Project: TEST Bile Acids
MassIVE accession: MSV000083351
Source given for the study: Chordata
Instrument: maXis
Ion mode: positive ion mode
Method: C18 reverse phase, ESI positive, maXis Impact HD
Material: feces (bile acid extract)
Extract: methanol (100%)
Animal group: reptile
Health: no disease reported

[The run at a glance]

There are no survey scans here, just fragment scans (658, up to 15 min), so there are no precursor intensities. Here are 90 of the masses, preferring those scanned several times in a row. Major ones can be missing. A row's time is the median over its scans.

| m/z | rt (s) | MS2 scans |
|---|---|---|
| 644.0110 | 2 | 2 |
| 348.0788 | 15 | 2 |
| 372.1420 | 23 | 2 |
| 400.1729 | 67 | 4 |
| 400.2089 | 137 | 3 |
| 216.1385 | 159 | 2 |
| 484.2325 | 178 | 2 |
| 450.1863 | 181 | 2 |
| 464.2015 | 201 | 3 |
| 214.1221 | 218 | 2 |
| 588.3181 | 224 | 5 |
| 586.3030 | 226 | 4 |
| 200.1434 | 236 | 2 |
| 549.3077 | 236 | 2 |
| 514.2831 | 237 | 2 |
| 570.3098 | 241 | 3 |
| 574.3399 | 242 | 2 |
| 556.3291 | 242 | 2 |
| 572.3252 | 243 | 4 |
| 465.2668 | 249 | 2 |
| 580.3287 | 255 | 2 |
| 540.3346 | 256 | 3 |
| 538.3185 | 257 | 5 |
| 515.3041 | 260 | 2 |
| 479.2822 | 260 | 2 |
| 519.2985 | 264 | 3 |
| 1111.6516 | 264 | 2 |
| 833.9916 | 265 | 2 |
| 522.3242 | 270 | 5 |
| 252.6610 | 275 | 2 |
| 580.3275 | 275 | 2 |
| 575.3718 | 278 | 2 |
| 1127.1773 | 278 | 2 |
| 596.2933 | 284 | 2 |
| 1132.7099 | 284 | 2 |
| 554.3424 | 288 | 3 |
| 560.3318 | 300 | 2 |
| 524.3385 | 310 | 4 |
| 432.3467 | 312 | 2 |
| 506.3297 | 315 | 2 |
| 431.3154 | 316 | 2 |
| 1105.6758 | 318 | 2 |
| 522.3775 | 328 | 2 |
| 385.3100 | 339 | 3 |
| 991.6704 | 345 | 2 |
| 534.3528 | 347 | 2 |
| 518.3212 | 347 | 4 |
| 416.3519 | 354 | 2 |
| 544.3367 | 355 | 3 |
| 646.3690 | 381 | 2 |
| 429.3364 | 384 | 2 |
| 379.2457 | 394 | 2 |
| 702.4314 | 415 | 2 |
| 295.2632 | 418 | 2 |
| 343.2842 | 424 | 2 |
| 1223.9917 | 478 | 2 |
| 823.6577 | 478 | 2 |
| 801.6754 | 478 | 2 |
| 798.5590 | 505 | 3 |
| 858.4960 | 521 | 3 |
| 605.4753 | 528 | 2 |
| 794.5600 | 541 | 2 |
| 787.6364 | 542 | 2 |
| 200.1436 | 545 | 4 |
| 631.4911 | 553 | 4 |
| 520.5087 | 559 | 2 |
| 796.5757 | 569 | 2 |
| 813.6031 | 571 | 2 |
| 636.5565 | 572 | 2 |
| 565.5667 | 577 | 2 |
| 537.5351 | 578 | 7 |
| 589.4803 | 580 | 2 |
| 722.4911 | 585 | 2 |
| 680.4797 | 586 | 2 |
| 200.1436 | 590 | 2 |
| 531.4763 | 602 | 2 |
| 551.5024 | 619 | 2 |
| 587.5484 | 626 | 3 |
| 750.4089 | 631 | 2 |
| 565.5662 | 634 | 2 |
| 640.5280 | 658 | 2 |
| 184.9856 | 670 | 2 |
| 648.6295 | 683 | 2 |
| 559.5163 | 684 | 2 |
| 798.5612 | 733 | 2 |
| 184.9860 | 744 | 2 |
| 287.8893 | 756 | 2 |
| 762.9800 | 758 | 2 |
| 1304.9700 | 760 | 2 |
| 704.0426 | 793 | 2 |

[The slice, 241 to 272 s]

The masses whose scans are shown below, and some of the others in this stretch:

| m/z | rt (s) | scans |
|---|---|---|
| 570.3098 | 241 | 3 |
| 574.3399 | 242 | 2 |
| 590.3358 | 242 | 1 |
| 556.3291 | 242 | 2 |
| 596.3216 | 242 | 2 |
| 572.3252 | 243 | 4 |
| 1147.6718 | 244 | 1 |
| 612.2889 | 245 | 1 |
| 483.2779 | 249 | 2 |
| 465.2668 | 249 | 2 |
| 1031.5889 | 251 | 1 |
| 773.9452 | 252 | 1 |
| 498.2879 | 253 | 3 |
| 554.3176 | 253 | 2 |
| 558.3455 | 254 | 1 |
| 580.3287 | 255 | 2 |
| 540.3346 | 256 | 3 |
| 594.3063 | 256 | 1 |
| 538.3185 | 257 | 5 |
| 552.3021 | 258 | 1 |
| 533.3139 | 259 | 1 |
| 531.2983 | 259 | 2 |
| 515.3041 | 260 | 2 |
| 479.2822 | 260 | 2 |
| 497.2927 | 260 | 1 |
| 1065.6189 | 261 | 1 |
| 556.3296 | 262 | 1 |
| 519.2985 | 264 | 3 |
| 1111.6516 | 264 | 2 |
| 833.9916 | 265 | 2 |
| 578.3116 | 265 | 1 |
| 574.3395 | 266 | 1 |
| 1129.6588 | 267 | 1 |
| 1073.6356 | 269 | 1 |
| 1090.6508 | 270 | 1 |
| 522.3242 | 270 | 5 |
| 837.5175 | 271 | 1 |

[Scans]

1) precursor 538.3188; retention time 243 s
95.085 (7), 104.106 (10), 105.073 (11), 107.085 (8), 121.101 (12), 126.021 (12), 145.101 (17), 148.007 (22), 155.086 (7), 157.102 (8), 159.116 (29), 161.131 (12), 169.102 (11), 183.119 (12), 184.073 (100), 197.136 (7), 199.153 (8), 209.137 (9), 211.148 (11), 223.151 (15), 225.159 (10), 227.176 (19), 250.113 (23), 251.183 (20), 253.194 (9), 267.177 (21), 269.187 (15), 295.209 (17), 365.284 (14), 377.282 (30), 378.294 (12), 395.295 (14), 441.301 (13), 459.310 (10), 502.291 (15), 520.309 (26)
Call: Mass differences fit H2O to 520.309. Fragments with one fitting formula: 155.086 C12H11+, 145.101 C11H13+, 121.101 C9H13+, 107.085 C8H11+, 104.106 C5H14NO+, 95.085 C7H11+.

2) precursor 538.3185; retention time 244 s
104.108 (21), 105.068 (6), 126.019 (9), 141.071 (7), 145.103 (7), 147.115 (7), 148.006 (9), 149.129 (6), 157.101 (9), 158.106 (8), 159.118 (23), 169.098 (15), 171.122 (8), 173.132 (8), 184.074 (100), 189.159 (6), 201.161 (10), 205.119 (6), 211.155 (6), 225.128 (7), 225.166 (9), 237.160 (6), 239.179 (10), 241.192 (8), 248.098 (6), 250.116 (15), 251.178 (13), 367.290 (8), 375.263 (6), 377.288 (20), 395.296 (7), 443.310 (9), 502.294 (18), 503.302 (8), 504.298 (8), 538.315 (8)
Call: Fragments with one fitting formula: 157.101 C12H13+, 149.129 C6H17N2O2+, 126.019 C5H4NO3+.

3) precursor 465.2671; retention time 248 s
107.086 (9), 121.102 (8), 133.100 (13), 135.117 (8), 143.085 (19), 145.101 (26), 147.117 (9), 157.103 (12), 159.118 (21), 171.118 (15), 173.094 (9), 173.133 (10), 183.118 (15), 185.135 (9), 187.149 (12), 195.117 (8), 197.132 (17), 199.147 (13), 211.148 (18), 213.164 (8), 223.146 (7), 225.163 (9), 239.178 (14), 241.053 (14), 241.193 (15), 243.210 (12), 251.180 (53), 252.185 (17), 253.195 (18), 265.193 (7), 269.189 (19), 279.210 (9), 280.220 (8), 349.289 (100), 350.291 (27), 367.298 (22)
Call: Ion formula C26H41O5S+; adduct and structure open. This ion alone may not settle the call.

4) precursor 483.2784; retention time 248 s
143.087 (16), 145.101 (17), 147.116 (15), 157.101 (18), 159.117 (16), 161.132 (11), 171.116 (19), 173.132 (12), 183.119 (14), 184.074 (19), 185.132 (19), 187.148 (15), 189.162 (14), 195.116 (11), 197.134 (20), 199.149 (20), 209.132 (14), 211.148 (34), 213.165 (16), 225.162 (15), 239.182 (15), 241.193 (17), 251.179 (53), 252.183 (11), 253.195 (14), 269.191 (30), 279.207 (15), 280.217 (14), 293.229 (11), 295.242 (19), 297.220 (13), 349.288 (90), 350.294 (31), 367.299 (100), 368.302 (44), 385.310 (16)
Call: Ion formula C26H43O6S+; adduct and structure open.

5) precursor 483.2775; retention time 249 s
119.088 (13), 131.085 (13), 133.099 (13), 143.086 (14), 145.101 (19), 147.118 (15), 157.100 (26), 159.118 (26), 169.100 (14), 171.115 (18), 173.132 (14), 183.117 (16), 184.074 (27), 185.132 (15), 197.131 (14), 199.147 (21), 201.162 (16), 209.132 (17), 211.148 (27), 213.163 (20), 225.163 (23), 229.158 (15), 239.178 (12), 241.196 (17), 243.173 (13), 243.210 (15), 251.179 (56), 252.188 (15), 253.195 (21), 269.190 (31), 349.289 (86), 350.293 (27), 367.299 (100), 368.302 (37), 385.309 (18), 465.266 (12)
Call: Ion formula C26H43O6S+; adduct and structure open. Confidence 0.96. Class: Steroids and steroid derivatives.
Fragment ions: 119.088 C6H15S+ | 131.085 C10H11+ | 143.086 C11H11+ | 145.101 C11H13+ | 157.100 C12H13+ | 159.118 C12H15+ | 169.100 C13H13+ | 173.132 C13H17+ | 183.117 C14H15+ | 185.132 C14H17+ | 199.147 C15H19+ | 209.132 C16H17+ | 211.148 C16H19+ | 213.163 C16H21+ | 229.158 C16H21O+ | 241.196 C18H25+ | 243.210 C18H27+ | 251.179 C19H23+ | 252.188 C19H24+• | 253.195 C19H25+ | 269.190 C19H25O+ | 385.309 C26H41O2+ | 465.266 C26H41O5S+

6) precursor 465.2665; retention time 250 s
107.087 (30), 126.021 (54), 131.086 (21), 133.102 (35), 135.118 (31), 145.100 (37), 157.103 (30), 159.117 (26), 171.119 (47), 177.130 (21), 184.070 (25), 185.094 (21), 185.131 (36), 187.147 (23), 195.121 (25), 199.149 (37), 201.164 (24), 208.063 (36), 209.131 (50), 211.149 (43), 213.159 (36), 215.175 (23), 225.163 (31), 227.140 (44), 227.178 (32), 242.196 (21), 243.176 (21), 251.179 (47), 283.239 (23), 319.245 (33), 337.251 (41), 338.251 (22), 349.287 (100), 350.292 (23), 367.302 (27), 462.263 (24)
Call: Ion formula C26H41O5S+; adduct and structure open. This ion alone may not settle the call.

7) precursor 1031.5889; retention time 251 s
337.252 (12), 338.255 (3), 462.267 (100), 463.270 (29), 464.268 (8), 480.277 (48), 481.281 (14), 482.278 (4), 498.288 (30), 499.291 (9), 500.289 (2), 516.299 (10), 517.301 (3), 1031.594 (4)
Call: Ion formula C52H91N2O14S2+; adduct and structure open. Confidence 1.00. Class: Steroids and steroid derivatives.
Fragment ions: 462.267 C26H40NO4S+ | 1031.594 precursor

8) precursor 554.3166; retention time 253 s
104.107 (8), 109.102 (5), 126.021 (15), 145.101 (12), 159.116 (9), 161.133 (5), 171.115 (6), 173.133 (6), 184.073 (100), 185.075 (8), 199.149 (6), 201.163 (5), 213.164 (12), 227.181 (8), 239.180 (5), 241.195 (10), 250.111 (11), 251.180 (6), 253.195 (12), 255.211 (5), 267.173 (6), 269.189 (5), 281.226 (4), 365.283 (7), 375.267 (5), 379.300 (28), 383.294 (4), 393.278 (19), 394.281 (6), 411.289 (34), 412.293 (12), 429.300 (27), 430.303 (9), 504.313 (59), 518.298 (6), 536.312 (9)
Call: Fragments with one fitting formula: 173.133 C13H17+, 145.101 C11H13+, 104.107 C5H14NO+.

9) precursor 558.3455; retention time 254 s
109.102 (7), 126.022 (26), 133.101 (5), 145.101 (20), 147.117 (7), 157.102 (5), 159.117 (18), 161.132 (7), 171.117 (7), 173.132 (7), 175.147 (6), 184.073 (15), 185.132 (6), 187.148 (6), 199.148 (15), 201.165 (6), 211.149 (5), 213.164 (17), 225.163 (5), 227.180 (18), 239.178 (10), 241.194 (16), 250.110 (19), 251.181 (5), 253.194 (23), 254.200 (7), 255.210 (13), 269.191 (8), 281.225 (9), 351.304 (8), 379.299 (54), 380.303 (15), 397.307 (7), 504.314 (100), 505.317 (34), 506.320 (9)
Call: Tentatively CC(CCCC(C)C1CCC2C3C(O)CC4CC(O)CCC4(C)C3CC(O)C12C)C(=O)NCCS(=O)(=O)O or a related isomer (C29H51NO7S, [M+H]+). Confidence 0.51. Class: Steroids and steroid derivatives.
Ranked candidates for C29H51NO7S [M+H]+: 27% CC(CCCC(C)C1CCC2C3C(O)CC4CC(O)CCC4(C)C3CC(O)C12C)C(=O)NCCS(=O)(=O)O | 6% CC(CCCC(C)C1C(O)CC2C3C(O)CC4CC(O)CCC4(C)C3CCC21C)C(=O)NCCS(=O)(=O)O (in silico) | 5% CC(CCCC(C)C1CCC2C3C(O)CC4CC(O)CC(O)C4(C)C3CCC12C)C(=O)NCCS(=O)(=O)O | 62% not listed
Fragment ions: 109.102 C8H13+ | 126.022 C2H8NO3S+ | 133.101 C10H13+ | 145.101 C11H13+ | 147.117 C11H15+ | 157.102 C12H13+ | 159.117 C12H15+ | 161.132 C12H17+ | 171.117 C13H15+ | 173.132 C13H17+ | 185.132 C14H17+ | 187.148 C14H19+ | 199.148 C15H19+ | 211.149 C16H19+ | 213.164 C16H21+ | 225.163 C17H21+ | 227.180 C17H23+ | 250.110 C10H20NO4S+ | 269.191 C19H25O+ | 351.304 C26H39+ | 379.299 C27H39O+ | 504.314 C29H46NO4S+

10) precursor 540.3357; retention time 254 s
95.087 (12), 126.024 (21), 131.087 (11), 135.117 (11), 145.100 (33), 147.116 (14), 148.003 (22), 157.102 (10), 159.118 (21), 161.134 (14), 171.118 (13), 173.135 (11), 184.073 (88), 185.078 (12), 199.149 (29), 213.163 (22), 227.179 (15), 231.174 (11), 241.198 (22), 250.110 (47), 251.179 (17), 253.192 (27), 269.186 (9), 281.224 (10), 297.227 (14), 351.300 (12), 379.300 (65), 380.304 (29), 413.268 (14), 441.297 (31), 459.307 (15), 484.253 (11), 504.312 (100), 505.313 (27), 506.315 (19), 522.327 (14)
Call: Appears at about the same time as scan 9, and the two masses fit one molecule, C29H51NO7S, as [M+H]+ there and [M+H-H2O]+ here. From this scan alone: Mass differences fit H2O to 522.327. Fragments with one fitting formula: 157.102 C12H13+, 135.117 C10H15+.

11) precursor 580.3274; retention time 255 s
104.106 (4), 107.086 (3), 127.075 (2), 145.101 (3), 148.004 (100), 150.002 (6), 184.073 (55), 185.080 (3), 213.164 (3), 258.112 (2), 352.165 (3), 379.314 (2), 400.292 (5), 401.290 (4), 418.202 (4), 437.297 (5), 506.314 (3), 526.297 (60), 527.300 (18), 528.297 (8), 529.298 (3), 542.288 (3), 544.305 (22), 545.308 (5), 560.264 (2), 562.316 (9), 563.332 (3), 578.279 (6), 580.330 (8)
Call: Elutes with scan 9, and together they fit one molecule, C29H51NO7S, as [M+H]+ there and [M+Na]+ here. Without that clue: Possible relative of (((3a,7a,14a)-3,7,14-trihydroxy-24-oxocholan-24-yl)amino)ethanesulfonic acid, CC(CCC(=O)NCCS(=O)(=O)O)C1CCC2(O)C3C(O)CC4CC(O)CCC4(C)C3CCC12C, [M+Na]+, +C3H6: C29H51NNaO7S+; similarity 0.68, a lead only. Mass differences fit 3 H2O to 526.297.

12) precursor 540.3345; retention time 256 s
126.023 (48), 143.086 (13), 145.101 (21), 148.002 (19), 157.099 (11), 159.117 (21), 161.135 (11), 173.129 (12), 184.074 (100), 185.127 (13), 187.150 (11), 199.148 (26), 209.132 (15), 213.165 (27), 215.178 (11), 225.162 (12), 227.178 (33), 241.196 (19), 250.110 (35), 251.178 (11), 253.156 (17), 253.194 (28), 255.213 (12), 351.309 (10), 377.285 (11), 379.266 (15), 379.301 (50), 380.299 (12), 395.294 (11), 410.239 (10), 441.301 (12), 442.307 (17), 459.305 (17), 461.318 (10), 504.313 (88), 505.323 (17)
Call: Comes out with scan 9, and together they fit one molecule, C29H51NO7S, as [M+H]+ there and [M+H-H2O]+ here. Without that clue: Mass differences fit 2 H2O to 504.313. Fragments with one fitting formula: 159.117 C12H15+, 145.101 C11H13+, 143.086 C11H11+.

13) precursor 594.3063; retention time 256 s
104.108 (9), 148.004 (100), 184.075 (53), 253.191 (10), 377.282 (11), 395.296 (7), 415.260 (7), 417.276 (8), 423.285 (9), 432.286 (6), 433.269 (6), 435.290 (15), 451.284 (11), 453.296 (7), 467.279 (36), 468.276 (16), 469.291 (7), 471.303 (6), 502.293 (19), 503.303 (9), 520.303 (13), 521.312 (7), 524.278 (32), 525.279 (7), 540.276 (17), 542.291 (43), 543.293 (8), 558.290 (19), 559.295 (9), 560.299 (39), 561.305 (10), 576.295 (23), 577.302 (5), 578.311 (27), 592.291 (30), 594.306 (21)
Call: Mass differences fit H2O to 576.295, 3 H2O to 540.276.

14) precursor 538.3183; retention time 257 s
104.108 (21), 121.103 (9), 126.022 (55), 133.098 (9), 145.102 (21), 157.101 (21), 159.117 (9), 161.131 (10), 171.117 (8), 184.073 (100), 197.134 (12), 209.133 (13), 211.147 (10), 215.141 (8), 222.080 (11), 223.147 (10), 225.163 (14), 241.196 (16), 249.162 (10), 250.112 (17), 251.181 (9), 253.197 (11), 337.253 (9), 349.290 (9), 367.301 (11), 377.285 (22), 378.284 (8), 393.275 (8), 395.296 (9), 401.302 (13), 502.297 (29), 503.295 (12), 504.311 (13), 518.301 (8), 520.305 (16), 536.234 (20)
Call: Tentative formulas, best first: C27H49NNaO6S+ 0.09. Mass differences fit 2 H2O to 502.297. Fragments with one fitting formula: 171.117 C13H15+, 159.117 C12H15+, 157.101 C12H13+, 145.102 C11H13+.

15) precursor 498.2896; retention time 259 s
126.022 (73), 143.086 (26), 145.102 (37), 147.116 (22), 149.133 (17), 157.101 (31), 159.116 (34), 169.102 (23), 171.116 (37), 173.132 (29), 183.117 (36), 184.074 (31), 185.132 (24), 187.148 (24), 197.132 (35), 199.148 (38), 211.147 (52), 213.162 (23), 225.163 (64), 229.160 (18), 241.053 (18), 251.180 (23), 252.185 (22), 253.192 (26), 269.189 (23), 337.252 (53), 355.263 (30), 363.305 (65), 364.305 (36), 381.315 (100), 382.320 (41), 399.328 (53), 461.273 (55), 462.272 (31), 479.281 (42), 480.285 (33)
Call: Fragments with one fitting formula: 173.132 C13H17+, 171.116 C13H15+, 169.102 C13H13+, 157.101 C12H13+, 149.133 C11H17+, 145.102 C11H13+, 143.086 C11H11+.

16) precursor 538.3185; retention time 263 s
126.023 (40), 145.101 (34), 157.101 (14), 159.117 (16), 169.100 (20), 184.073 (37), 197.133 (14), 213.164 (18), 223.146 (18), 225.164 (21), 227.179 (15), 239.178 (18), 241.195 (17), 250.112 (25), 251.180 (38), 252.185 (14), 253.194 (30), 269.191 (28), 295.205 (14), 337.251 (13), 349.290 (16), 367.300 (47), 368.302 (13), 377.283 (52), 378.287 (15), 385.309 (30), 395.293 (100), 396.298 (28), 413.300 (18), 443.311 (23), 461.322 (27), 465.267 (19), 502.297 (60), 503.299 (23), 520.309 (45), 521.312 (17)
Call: Mass differences fit H2O to 520.309, 2 H2O to 502.297. Fragments with one fitting formula: 159.117 C12H15+, 157.101 C12H13+, 145.101 C11H13+.

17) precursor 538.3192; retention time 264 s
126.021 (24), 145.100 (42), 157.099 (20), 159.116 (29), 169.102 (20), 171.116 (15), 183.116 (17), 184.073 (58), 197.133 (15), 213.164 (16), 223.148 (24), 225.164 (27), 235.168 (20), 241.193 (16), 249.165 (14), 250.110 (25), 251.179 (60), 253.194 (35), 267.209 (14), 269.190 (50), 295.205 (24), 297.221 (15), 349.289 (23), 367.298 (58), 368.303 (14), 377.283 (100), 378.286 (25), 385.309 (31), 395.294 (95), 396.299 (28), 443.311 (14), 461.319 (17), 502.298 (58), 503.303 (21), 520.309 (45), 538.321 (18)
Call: Formula only (level 4): ion C29H48NO6S+; adduct uncertain.
Fragment ions: 126.021 C2H8NO3S+ | 145.100 C11H13+ | 159.116 C12H15+ | 169.102 C13H13+ | 171.116 C13H15+ | 197.133 C15H17+ | 213.164 C16H21+ | 223.148 C17H19+ | 225.164 C17H21+ | 249.165 C19H21+ | 250.110 C10H20NO4S+ | 251.179 C19H23+ | 269.190 C19H25O+ | 295.205 C21H27O+ | 297.221 C21H29O+ | 349.289 C26H37+ | 377.283 C27H37O+ | 395.294 C27H39O2+ | 502.298 C29H44NO4S+ | 520.309 C29H46NO5S+ | 538.321 precursor

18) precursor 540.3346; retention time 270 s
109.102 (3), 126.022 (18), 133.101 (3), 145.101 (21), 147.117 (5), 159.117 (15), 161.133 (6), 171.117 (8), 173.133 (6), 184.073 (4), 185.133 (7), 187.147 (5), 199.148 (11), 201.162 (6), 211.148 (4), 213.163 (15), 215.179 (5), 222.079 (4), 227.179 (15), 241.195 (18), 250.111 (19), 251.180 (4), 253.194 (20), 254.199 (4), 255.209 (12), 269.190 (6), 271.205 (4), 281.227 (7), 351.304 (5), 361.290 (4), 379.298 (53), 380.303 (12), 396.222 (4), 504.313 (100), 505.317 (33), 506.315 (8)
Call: This mass peaks at the same time as that of scan 9, and the two masses fit one molecule, C29H51NO7S, as [M+H]+ there and [M+H-H2O]+ here. That would make the ion C29H50NO6S+.
Fragment ions: 126.022 C2H8NO3S+ | 145.101 C11H13+ | 147.117 C11H15+ | 159.117 C12H15+ | 161.133 C12H17+ | 171.117 C13H15+ | 173.133 C13H17+ | 185.133 C14H17+ | 187.147 C14H19+ | 199.148 C15H19+ | 213.163 C16H21+ | 215.179 C16H23+ | 227.179 C17H23+ | 241.195 C18H25+ | 250.111 C10H20NO4S+ | 269.190 C19H25O+ | 281.227 C21H29+ | 351.304 C26H39+ | 361.290 C27H37+ | 379.298 C27H39O+ | 504.313 C29H46NO4S+

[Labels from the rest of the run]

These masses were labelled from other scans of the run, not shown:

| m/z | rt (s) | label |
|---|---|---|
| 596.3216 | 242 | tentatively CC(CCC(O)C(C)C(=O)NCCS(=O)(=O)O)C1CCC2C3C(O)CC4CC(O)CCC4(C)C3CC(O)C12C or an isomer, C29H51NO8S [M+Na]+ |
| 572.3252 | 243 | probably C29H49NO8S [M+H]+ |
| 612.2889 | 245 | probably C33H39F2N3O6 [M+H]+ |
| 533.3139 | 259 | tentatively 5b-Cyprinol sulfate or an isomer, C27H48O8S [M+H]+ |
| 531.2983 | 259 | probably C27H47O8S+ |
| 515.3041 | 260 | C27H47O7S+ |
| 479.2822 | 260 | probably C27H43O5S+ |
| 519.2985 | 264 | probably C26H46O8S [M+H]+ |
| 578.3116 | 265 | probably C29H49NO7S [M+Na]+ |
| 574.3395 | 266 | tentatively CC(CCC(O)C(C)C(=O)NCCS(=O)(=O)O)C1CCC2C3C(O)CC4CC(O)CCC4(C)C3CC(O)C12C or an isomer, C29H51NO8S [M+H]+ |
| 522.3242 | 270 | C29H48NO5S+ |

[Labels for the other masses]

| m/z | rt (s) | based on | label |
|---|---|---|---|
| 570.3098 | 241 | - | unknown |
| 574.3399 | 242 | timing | probably [M+H]+ of the molecule that gives 596.3216 (C29H51NO8S) |
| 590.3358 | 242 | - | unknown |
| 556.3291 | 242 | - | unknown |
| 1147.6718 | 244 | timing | probably [2M+H]+ of the molecule that gives 596.3216 (C29H51NO8S) |
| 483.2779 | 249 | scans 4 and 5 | probably C26H43O6S+ |
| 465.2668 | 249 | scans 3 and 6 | probably C26H41O5S+ |
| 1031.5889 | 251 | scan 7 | C52H91N2O14S2+ |
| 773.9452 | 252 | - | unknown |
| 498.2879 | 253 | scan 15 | unknown |
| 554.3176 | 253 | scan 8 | unknown |
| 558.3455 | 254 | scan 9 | tentatively CC(CCCC(C)C1CCC2C3C(O)CC4CC(O)CCC4(C)C3CC(O)C12C)C(=O)NCCS(=O)(=O)O or an isomer, C29H51NO7S [M+H]+ |
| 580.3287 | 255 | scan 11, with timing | probably [M+Na]+ of the molecule that gives 558.3455 (C29H51NO7S) |
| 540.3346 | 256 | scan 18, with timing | probably [M+H-H2O]+ of the molecule that gives 558.3455 (C29H51NO7S) |
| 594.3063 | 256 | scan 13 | unknown |
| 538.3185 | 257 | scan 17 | C29H48NO6S+ |
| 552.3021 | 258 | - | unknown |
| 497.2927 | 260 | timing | probably [M+H-2H2O]+ of the molecule that gives 533.3139 (tentatively 5b-Cyprinol sulfate or an isomer) |
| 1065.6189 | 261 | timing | probably [2M+H]+ of the molecule that gives 533.3139 (tentatively 5b-Cyprinol sulfate or an isomer) |
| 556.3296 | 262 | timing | probably [M+H]+ of the molecule that gives 578.3116 (C29H49NO7S) |
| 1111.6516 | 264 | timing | probably [2M+H]+ of the molecule that gives 578.3116 (C29H49NO7S) |
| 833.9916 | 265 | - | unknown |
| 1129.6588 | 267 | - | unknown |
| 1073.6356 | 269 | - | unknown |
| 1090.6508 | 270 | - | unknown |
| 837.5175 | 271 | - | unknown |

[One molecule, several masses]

- At 242 s, 3 masses probably come from one molecule, tentatively CC(CCC(O)C(C)C(=O)NCCS(=O)(=O)O)C1CCC2C3C(O)CC4CC(O)CCC4(C)C3CC(O)C12C or an isomer (C29H51NO8S): 596.3216 [M+Na]+, 574.3399 [M+H]+ and 1147.6718 [2M+H]+.
- At 254 s, 3 masses probably come from one molecule, tentatively CC(CCCC(C)C1CCC2C3C(O)CC4CC(O)CCC4(C)C3CC(O)C12C)C(=O)NCCS(=O)(=O)O or an isomer (C29H51NO7S): 558.3455 [M+H]+, 580.3287 [M+Na]+ and 540.3346 [M+H-H2O]+.
- At 259 s, 3 masses probably come from one molecule, tentatively 5b-Cyprinol sulfate or an isomer (C27H48O8S): 533.3139 [M+H]+, 497.2927 [M+H-2H2O]+ and 1065.6189 [2M+H]+.
- At 265 s, 3 masses probably come from one molecule, C29H49NO7S: 578.3116 [M+Na]+, 556.3296 [M+H]+ and 1111.6516 [2M+H]+.